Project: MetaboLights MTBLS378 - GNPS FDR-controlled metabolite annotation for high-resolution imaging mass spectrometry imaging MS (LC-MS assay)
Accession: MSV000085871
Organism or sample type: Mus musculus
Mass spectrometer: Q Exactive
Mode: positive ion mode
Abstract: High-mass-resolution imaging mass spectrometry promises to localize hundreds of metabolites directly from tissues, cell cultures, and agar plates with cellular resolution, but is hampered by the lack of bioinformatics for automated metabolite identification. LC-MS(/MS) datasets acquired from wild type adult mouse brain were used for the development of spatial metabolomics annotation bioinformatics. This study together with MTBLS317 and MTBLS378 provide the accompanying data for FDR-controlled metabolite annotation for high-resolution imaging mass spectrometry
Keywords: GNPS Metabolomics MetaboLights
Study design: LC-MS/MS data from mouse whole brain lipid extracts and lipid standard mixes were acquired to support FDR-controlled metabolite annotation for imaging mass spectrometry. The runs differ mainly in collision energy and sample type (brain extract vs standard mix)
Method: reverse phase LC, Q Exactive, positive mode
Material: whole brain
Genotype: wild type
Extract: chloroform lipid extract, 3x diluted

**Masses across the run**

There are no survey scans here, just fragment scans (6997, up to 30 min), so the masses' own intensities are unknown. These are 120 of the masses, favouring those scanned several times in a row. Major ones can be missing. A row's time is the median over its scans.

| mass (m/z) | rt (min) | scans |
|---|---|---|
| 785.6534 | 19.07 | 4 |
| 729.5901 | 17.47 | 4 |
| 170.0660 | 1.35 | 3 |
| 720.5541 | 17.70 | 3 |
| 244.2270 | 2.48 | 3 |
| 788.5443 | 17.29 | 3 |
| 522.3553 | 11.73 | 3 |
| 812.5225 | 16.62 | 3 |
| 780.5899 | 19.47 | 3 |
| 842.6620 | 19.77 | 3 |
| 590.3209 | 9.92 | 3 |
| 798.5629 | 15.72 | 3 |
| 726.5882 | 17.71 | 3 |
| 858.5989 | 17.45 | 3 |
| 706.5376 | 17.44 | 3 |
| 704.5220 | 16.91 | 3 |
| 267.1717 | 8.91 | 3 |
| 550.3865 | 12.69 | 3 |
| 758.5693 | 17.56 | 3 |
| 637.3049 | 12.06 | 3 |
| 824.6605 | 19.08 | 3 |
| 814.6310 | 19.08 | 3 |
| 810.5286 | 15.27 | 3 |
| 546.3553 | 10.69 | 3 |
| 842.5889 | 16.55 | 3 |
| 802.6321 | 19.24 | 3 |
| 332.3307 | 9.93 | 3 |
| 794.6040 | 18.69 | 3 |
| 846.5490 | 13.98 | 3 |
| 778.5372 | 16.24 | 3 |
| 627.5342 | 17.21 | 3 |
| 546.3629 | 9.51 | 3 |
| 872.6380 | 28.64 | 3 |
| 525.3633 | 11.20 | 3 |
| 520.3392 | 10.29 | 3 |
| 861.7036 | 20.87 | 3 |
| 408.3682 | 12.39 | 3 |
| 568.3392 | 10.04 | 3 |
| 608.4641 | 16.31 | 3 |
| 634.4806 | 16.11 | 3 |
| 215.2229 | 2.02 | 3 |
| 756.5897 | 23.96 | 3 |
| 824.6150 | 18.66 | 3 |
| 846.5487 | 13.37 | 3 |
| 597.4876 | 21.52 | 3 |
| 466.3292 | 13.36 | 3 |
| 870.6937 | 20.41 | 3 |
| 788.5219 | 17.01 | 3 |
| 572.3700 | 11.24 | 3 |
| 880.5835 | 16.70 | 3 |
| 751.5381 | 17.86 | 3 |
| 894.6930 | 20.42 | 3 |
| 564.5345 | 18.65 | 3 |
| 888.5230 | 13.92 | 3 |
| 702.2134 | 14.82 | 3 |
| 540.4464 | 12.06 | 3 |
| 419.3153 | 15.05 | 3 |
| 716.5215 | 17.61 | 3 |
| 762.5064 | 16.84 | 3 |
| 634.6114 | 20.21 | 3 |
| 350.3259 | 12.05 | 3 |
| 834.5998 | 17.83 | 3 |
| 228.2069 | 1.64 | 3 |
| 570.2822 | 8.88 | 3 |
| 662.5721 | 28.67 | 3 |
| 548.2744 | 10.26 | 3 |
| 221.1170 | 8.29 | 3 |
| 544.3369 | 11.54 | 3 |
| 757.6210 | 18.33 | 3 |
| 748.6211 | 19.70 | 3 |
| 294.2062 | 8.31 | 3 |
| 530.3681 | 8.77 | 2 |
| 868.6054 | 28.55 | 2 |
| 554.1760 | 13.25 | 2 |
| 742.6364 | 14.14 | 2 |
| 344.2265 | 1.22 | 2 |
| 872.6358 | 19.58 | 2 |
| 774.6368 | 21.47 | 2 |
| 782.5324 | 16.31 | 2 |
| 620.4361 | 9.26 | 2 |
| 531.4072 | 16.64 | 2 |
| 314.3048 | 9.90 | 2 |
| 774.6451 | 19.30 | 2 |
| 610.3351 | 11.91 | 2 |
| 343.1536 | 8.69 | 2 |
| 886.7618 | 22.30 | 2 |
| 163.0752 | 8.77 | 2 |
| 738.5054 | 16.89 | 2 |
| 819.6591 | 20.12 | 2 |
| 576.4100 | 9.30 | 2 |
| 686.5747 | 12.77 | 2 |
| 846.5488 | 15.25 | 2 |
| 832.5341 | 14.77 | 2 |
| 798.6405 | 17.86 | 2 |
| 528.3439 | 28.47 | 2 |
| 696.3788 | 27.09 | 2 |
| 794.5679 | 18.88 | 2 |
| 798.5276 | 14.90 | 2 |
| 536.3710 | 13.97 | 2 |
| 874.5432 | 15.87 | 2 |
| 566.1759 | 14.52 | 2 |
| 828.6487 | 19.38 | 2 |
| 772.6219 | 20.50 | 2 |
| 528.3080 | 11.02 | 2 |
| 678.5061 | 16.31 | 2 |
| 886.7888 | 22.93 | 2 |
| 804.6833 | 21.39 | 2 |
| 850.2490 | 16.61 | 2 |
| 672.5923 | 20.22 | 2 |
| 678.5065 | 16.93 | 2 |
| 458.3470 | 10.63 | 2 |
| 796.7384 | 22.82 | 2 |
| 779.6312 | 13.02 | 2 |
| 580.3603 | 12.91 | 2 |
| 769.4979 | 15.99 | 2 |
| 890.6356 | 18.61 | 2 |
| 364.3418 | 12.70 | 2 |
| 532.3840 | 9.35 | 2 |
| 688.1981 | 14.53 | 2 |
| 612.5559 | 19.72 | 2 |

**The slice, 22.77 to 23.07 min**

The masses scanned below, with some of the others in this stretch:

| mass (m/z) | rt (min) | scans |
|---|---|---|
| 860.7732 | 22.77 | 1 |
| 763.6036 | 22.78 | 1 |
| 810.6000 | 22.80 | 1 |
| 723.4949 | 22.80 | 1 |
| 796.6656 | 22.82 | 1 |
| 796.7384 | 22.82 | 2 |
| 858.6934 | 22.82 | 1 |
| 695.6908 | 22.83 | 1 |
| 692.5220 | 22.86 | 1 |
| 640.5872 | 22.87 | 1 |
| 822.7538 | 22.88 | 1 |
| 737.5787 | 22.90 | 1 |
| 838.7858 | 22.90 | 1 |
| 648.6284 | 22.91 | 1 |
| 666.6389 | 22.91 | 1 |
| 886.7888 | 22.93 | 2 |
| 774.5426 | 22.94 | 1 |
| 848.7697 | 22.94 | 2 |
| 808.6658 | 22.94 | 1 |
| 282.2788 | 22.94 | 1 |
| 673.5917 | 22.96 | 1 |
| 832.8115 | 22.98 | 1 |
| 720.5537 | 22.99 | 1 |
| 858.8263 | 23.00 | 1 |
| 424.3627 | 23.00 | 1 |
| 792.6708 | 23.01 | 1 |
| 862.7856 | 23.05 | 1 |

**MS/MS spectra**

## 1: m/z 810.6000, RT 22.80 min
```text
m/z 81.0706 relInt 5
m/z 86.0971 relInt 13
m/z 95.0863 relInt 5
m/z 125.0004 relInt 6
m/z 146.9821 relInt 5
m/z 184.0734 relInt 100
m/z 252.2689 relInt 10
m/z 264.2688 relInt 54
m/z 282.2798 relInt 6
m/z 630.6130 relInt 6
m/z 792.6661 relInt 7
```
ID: Lipid PC 38:4 (C46H84NO8P, [M+H]+); chains and positions are not fixed. Estimated probability 0.94.
Peaks:
81.0706 C6H9+
86.0971 C5H12N+
95.0863 C7H11+
125.0004 C2H6O4P+
252.2689 C17H34N+
264.2688 C18H34N+
282.2798 C18H36NO+

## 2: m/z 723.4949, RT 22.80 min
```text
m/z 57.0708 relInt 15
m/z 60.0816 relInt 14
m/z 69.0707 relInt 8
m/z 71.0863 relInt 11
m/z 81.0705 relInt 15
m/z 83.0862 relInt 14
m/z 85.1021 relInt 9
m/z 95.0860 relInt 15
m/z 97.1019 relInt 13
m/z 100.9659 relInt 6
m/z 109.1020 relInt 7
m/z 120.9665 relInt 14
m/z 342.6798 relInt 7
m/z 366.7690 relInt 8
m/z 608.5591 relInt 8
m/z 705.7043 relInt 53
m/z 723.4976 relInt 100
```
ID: Ion formula C39H73NaO8P+; adduct and structure open. Another ion of the same compound would help confirm this.

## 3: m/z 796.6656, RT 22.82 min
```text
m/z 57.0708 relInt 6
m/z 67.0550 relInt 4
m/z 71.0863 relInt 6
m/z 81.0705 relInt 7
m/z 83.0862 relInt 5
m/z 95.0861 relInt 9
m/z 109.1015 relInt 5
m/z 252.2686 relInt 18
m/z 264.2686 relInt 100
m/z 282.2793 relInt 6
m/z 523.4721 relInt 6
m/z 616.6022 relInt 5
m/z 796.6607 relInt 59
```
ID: [M+H]+ of HexCer 18:1;O2/23:1, C47H89NO8 (rule-based lipid annotation).
Peaks:
57.0708 C4H9+
67.0550 C5H7+
71.0863 C5H11+
81.0705 C6H9+
83.0862 C6H11+
95.0861 C7H11+
109.1015 C8H13+
252.2686 C17H34N+
264.2686 C18H34N+
282.2793 C18H36NO+
523.4721 C33H63O4+
796.6607 C47H90NO8+ precursor

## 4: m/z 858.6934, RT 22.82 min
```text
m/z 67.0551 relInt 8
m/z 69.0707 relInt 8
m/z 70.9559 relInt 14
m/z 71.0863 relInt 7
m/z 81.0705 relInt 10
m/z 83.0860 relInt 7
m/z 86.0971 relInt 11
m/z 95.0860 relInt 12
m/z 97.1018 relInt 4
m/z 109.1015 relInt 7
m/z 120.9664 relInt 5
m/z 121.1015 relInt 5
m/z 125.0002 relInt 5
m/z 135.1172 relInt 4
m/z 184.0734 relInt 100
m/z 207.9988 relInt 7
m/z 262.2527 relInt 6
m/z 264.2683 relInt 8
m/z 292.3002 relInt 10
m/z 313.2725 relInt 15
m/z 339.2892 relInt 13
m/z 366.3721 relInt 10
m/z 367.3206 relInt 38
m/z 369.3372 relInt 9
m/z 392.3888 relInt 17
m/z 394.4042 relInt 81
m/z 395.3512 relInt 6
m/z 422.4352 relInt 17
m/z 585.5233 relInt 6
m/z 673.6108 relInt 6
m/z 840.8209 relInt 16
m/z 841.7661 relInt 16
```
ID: Fragments are those of a phosphatidylcholine. Mass fits PC 41:1, C49H96NO8P, as [M+H]+.
Peaks:
67.0551 C5H7+
69.0707 C5H9+
71.0863 C5H11+
81.0705 C6H9+
83.0860 C6H11+
86.0971 C5H12N+
95.0860 C7H11+
97.1018 C7H13+
109.1015 C8H13+
121.1015 C9H13+
125.0002 C2H6O4P+
135.1172 C10H15+
292.3002 C20H38N+
367.3206 C23H43O3+
369.3372 C23H45O3+
392.3888 C26H50NO+

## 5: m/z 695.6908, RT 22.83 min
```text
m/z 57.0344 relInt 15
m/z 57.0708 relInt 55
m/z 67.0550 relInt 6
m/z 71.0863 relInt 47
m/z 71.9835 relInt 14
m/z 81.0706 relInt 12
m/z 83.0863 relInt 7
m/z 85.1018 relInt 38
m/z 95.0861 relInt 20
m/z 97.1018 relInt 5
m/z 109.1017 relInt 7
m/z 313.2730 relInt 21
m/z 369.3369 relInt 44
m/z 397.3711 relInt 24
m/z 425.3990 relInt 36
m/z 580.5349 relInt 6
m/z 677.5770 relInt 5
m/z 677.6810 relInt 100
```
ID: Ion formula C45H91O4+; adduct and structure open. Estimated probability 0.99. Class: Glycerolipids.
Peaks:
57.0344 C3H5O+
57.0708 C4H9+
67.0550 C5H7+
71.0863 C5H11+
81.0706 C6H9+
83.0863 C6H11+
85.1018 C6H13+
95.0861 C7H11+
97.1018 C7H13+
109.1017 C8H13+
369.3369 C23H45O3+
425.3990 C27H53O3+
677.6810 C45H89O3+ (H2O lost)

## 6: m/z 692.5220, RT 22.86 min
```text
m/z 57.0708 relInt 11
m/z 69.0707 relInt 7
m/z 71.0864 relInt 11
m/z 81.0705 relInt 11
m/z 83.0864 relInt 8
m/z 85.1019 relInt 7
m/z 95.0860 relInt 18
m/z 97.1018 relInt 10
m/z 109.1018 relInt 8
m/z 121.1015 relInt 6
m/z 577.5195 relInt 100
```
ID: Ion formula C37H75NO8P+; adduct and structure open. Estimated probability 1.00.
Peaks:
57.0708 C4H9+
69.0707 C5H9+
71.0864 C5H11+
81.0705 C6H9+
83.0864 C6H11+
85.1019 C6H13+
95.0860 C7H11+
97.1018 C7H13+
109.1018 C8H13+
121.1015 C9H13+

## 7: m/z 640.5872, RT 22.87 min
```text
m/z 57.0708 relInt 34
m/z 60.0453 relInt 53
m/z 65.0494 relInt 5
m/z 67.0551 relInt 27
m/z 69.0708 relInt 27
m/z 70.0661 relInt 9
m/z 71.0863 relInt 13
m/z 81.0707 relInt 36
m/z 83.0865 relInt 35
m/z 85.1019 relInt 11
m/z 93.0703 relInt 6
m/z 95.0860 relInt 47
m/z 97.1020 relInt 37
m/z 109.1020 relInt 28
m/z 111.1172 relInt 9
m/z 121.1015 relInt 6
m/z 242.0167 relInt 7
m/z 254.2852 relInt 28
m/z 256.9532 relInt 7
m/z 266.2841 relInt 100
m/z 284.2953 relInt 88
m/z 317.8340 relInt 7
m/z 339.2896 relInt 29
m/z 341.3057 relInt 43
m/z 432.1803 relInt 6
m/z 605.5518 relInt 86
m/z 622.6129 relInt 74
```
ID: Ion formula C39H78NO5+; adduct and structure open. Estimated probability 1.00. Class: Glycerolipids.
Peaks:
57.0708 C4H9+
67.0551 C5H7+
69.0708 C5H9+
71.0863 C5H11+
81.0707 C6H9+
83.0865 C6H11+
85.1019 C6H13+
93.0703 C7H9+
95.0860 C7H11+
97.1020 C7H13+
109.1020 C8H13+
111.1172 C8H15+
121.1015 C9H13+
254.2852 C17H36N+
284.2953 C18H38NO+
339.2896 C21H39O3+
341.3057 C21H41O3+
605.5518 C39H73O4+ (H2O + NH3 lost)

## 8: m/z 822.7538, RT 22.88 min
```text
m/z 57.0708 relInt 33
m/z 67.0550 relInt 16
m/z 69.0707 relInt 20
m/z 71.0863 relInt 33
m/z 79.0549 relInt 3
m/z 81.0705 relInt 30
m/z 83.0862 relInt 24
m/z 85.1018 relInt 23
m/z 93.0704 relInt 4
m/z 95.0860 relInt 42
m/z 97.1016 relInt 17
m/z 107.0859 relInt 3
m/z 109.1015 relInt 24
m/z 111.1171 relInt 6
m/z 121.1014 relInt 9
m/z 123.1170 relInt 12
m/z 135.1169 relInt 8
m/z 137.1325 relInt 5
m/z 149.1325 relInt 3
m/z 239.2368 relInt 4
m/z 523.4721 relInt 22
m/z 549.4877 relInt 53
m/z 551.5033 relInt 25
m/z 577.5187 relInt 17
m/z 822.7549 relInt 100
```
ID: Lipid: TG 48:1 (C51H96O6, [M+NH4]+).
Peaks:
57.0708 C4H9+
67.0550 C5H7+
69.0707 C5H9+
71.0863 C5H11+
79.0549 C6H7+
81.0705 C6H9+
83.0862 C6H11+
85.1018 C6H13+
93.0704 C7H9+
95.0860 C7H11+
97.1016 C7H13+
107.0859 C8H11+
109.1015 C8H13+
111.1171 C8H15+
121.1014 C9H13+
123.1170 C9H15+
135.1169 C10H15+
137.1325 C10H17+
149.1325 C11H17+
523.4721 C33H63O4+
549.4877 C35H65O4+
551.5033 C35H67O4+
822.7549 C51H100NO6+ precursor

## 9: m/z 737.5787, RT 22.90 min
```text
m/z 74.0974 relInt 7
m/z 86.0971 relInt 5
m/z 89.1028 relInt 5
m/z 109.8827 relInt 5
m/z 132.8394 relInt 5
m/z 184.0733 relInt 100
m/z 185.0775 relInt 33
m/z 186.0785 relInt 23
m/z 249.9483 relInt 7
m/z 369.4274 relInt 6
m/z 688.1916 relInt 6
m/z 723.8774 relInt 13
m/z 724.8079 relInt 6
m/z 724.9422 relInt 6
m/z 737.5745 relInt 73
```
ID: Low-mass fragments fit 86.0971 C5H12N+, 74.0974 C4H12N+. Formula: undetermined. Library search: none.

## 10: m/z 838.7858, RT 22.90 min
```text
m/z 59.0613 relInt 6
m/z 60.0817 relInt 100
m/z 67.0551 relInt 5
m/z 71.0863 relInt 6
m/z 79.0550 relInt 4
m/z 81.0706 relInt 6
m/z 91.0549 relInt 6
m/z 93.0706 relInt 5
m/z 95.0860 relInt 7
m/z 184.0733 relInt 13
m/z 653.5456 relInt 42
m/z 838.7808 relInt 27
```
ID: Ion formula C52H104NO6+; adduct and structure open. Estimated probability 0.96.
Peaks:
67.0551 C5H7+
71.0863 C5H11+
79.0550 C6H7+
81.0706 C6H9+
91.0549 C7H7+
93.0706 C7H9+
95.0860 C7H11+
838.7808 C52H104NO6+ precursor

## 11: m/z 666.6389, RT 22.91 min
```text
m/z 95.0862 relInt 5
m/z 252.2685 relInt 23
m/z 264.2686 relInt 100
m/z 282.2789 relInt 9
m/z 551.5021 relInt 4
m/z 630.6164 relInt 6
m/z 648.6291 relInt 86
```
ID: A weak lead: Cer 42:1;O3, C42H83NO4, [M+H]+. Estimated probability 0.51.
Peaks:
95.0862 C7H11+
264.2686 C18H34N+
648.6291 C42H82NO3+ (H2O lost)

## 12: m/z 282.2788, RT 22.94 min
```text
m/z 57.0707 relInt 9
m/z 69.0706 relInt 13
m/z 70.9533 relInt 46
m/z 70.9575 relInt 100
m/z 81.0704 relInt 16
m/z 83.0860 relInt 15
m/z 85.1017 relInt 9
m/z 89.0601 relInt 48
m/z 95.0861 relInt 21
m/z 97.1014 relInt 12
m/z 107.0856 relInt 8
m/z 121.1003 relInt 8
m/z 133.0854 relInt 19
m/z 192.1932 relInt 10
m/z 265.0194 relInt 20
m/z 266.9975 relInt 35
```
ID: Tentative composition C18H36NO+. Some main peaks are unassigned, so the spectrum may be mixed.

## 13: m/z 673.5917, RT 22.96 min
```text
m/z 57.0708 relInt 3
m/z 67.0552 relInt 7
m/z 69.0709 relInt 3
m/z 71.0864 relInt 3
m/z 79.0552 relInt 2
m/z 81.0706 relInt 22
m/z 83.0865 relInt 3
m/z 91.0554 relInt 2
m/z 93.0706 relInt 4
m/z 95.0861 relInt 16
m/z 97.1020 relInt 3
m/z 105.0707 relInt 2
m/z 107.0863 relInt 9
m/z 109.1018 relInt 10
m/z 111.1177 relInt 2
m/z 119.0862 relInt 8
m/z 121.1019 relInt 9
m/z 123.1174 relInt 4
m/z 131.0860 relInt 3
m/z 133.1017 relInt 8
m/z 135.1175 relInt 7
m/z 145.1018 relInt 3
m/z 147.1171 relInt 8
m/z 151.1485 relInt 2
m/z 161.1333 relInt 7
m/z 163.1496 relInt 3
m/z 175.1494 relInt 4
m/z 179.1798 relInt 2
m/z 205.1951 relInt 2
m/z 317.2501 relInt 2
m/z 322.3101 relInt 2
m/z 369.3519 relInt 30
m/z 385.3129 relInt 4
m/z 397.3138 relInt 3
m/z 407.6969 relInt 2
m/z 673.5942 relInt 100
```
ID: Probably CE 20:4, C47H76O2, as [M+H]+. Estimated probability 0.82.
Peaks:
57.0708 C4H9+
67.0552 C5H7+
69.0709 C5H9+
71.0864 C5H11+
79.0552 C6H7+
81.0706 C6H9+
83.0865 C6H11+
91.0554 C7H7+
93.0706 C7H9+
95.0861 C7H11+
97.1020 C7H13+
105.0707 C8H9+
107.0863 C8H11+
109.1018 C8H13+
111.1177 C8H15+
119.0862 C9H11+
121.1019 C9H13+
123.1174 C9H15+
131.0860 C10H11+
133.1017 C10H13+
135.1175 C10H15+
145.1018 C11H13+
147.1171 C11H15+
151.1485 C11H19+
161.1333 C12H17+
163.1496 C12H19+
175.1494 C13H19+
179.1798 C13H23+
205.1951 C15H25+
317.2501 C21H33O2+
369.3519 C27H45+
385.3129 C26H41O2+
673.5942 C47H77O2+ precursor

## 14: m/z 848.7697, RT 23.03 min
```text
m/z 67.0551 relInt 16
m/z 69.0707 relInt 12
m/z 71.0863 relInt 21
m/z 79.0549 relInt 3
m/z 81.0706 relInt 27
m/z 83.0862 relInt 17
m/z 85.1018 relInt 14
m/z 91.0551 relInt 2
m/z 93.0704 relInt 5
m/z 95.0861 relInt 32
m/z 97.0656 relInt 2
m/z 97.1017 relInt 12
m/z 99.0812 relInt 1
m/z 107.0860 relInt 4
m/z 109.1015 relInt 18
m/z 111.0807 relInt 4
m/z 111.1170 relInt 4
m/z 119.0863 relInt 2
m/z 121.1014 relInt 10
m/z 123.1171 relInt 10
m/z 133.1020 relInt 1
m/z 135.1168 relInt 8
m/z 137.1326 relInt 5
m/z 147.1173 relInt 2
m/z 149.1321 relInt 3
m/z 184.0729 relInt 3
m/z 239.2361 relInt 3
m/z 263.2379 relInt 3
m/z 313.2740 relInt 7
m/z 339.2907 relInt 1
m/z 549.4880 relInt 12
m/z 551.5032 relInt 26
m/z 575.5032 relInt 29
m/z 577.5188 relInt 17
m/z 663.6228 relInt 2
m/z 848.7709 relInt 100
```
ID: Lipid: TG 50:2 (C53H98O6, [M+NH4]+).
Peaks:
67.0551 C5H7+
69.0707 C5H9+
71.0863 C5H11+
79.0549 C6H7+
81.0706 C6H9+
83.0862 C6H11+
85.1018 C6H13+
91.0551 C7H7+
93.0704 C7H9+
95.0861 C7H11+
97.0656 C6H9O+
97.1017 C7H13+
99.0812 C6H11O+
107.0860 C8H11+
109.1015 C8H13+
111.0807 C7H11O+
111.1170 C8H15+
119.0863 C9H11+
121.1014 C9H13+
123.1171 C9H15+
133.1020 C10H13+
135.1168 C10H15+
137.1326 C10H17+
147.1173 C11H15+
149.1321 C11H17+
263.2379 C18H31O+
313.2740 C19H37O3+
339.2907 C21H39O3+
549.4880 C35H65O4+
848.7709 C53H102NO6+ precursor

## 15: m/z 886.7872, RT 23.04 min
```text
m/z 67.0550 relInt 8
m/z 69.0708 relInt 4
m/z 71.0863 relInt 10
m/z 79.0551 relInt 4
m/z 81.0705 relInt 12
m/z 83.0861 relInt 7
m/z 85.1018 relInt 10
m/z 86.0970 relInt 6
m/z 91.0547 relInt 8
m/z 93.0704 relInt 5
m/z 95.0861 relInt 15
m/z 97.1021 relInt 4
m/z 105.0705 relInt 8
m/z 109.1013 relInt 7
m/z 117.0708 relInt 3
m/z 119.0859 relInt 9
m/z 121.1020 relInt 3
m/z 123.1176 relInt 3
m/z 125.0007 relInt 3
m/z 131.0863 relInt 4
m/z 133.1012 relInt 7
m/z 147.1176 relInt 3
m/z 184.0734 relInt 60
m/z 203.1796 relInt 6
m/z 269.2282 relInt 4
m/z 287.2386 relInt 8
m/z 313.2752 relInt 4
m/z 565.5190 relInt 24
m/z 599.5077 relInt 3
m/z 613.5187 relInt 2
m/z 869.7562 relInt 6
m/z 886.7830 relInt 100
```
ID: Level 3: TG 53:4 | C56H100O6 | [M+NH4]+. Sum composition; the individual chains are not resolved.
Peaks:
67.0550 C5H7+
69.0708 C5H9+
71.0863 C5H11+
79.0551 C6H7+
81.0705 C6H9+
83.0861 C6H11+
85.1018 C6H13+
91.0547 C7H7+
93.0704 C7H9+
95.0861 C7H11+
97.1021 C7H13+
105.0705 C8H9+
109.1013 C8H13+
117.0708 C9H9+
119.0859 C9H11+
121.1020 C9H13+
123.1176 C9H15+
131.0863 C10H11+
133.1012 C10H13+
147.1176 C11H15+
203.1796 C15H23+
269.2282 C20H29+
287.2386 C20H31O+
313.2752 C19H37O3+
565.5190 C36H69O4+
599.5077 C39H67O4+
886.7830 C56H104NO6+ precursor

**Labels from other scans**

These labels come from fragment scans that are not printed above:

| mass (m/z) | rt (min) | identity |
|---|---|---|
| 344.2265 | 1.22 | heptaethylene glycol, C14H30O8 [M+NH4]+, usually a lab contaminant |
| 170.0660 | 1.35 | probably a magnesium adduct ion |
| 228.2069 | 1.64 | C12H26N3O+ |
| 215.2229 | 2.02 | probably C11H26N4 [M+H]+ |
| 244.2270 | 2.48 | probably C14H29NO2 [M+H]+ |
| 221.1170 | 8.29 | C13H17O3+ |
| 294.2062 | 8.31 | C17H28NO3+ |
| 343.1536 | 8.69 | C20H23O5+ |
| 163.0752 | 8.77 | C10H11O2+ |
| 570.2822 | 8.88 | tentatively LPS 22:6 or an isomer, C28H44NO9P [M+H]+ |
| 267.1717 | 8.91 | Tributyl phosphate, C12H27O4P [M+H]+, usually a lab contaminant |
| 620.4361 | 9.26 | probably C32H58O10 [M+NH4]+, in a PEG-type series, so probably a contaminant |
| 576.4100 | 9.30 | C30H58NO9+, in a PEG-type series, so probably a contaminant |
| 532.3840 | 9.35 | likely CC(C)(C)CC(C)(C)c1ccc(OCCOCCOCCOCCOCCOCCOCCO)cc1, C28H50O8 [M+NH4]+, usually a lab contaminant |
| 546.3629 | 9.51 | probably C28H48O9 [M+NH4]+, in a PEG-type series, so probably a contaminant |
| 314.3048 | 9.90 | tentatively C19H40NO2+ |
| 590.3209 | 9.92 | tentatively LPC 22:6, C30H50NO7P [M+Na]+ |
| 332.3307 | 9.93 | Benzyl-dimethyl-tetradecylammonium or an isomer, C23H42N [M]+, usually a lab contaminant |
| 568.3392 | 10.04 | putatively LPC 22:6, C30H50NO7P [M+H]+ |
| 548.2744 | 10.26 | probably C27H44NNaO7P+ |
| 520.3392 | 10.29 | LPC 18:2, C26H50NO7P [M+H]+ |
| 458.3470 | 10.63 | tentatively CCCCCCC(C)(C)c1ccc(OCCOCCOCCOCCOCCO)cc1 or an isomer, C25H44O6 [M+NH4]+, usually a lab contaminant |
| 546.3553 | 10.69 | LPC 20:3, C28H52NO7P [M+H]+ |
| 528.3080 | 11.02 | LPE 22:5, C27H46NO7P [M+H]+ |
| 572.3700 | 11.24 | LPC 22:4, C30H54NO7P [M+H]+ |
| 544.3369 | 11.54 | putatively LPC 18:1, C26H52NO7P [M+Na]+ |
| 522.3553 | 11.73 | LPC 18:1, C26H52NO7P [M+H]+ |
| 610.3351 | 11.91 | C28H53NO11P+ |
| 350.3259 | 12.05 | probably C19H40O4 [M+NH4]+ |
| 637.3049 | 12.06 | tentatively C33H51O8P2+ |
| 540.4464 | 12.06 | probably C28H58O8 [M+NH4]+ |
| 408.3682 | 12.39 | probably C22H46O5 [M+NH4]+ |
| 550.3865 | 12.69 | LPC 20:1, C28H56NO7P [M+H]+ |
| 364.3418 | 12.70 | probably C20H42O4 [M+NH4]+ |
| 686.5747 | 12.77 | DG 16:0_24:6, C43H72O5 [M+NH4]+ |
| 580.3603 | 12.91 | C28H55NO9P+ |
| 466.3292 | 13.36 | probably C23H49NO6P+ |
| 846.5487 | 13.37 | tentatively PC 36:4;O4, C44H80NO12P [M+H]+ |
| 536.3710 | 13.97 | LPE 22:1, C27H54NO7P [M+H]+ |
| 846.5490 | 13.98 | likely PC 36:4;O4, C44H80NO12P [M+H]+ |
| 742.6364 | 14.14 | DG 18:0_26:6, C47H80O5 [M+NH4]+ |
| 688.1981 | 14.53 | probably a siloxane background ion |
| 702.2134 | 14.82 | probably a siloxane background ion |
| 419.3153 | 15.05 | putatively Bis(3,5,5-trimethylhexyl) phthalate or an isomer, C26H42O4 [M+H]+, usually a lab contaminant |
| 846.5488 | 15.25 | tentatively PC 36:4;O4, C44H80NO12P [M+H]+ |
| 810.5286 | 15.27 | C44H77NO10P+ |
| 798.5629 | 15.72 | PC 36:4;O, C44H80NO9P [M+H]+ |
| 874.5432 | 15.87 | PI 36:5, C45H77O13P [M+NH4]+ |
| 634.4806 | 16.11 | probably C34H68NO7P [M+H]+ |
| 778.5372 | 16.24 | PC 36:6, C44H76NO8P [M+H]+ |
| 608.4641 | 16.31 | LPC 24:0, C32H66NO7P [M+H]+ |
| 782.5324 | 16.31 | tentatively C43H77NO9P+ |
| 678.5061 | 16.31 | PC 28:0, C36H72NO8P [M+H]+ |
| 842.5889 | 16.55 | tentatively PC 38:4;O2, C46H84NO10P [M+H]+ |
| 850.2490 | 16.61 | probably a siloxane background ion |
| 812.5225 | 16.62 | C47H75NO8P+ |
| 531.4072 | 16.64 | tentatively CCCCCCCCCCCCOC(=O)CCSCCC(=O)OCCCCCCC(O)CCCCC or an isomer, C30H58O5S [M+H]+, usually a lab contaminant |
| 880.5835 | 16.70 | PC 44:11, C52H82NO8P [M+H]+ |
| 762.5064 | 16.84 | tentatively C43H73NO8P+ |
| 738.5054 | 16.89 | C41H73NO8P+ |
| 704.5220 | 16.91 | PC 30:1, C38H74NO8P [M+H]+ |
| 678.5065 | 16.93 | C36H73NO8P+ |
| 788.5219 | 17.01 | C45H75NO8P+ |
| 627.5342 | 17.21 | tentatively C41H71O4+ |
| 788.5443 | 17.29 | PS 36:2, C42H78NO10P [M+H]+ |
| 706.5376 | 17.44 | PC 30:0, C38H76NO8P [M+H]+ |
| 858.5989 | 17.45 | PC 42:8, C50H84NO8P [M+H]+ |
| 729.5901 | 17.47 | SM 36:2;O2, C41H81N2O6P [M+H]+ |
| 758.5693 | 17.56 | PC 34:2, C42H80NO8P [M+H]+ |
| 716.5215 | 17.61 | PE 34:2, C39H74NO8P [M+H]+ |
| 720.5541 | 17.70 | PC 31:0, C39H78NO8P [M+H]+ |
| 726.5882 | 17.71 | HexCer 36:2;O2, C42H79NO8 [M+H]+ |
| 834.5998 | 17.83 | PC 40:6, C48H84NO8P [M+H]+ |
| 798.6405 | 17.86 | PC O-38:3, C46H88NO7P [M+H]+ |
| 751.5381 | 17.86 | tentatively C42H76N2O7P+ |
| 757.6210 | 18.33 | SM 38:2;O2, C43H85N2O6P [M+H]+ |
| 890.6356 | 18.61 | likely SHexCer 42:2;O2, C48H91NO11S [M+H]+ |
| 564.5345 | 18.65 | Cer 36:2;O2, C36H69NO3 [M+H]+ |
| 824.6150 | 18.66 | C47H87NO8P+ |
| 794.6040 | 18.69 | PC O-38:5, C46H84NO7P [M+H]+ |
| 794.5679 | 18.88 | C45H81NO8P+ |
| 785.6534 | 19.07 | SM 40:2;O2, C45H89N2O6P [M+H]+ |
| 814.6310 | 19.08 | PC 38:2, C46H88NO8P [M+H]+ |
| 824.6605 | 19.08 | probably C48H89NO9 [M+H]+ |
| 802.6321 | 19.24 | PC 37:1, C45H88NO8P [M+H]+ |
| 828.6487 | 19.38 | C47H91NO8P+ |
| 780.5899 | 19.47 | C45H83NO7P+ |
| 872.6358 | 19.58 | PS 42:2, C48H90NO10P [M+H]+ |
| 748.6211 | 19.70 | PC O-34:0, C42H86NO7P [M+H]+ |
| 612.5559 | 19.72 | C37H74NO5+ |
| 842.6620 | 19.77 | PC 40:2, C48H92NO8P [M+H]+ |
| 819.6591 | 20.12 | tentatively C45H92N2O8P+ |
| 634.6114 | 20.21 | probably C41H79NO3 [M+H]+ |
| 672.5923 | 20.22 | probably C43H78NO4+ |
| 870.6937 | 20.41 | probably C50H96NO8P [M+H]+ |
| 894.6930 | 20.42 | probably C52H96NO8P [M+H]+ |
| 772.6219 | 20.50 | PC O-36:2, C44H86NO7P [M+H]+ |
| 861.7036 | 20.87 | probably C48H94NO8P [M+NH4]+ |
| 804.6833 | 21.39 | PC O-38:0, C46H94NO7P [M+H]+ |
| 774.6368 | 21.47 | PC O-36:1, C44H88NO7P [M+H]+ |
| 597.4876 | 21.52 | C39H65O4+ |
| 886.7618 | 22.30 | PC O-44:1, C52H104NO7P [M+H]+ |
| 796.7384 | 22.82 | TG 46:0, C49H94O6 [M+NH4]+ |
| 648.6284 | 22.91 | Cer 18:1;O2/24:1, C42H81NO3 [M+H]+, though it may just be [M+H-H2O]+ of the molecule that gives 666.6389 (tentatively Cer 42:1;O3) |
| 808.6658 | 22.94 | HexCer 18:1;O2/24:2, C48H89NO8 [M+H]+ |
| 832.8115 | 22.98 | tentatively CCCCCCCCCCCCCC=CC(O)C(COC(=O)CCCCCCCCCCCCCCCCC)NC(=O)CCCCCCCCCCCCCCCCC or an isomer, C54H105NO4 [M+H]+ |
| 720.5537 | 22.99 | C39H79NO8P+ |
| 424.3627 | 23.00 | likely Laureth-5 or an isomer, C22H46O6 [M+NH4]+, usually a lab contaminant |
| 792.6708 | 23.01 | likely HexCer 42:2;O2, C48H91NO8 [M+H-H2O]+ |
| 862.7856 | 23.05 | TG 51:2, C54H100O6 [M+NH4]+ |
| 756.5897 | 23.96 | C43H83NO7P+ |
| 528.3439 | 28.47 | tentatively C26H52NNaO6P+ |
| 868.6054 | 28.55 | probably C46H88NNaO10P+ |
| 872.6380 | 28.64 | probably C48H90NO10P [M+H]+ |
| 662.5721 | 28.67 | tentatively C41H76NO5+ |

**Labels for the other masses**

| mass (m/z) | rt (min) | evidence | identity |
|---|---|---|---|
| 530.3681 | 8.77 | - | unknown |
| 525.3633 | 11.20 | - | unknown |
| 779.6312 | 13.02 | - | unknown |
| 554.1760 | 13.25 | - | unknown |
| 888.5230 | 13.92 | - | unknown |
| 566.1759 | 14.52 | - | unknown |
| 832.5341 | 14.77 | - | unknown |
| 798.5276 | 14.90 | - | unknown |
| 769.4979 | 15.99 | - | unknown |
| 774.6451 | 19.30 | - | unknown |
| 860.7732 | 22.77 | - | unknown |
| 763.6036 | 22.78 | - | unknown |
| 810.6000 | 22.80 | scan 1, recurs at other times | PC 38:4, C46H84NO8P [M+H]+ (perhaps background, or a peak's tail) |
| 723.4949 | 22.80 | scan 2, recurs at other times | probably C39H73NaO8P+ (perhaps background, or a peak's tail) |
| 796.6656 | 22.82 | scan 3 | HexCer 18:1;O2/23:1, C47H89NO8 [M+H]+ |
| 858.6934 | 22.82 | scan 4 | PC 41:1, C49H96NO8P [M+H]+ |
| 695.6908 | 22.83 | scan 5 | C45H91O4+ |
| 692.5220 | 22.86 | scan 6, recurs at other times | C37H75NO8P+ (perhaps background, or a peak's tail) |
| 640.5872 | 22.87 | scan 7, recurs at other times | C39H78NO5+ (perhaps background, or a peak's tail) |
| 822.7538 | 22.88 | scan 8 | TG 48:1, C51H96O6 [M+NH4]+ |
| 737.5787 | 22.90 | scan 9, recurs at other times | unknown (perhaps background, or a peak's tail) |
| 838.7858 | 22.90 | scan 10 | C52H104NO6+ |
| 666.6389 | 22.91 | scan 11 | tentatively Cer 42:1;O3, C42H83NO4 [M+H]+ |
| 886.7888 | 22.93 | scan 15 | TG 53:4, C56H100O6 [M+NH4]+ |
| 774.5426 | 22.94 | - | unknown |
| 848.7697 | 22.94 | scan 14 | TG 50:2, C53H98O6 [M+NH4]+ |
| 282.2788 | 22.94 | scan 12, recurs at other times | tentatively C18H36NO+ (the spectrum may be mixed) (perhaps background, or a peak's tail) |
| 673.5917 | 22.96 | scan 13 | likely CE 20:4, C47H76O2 [M+H]+ |
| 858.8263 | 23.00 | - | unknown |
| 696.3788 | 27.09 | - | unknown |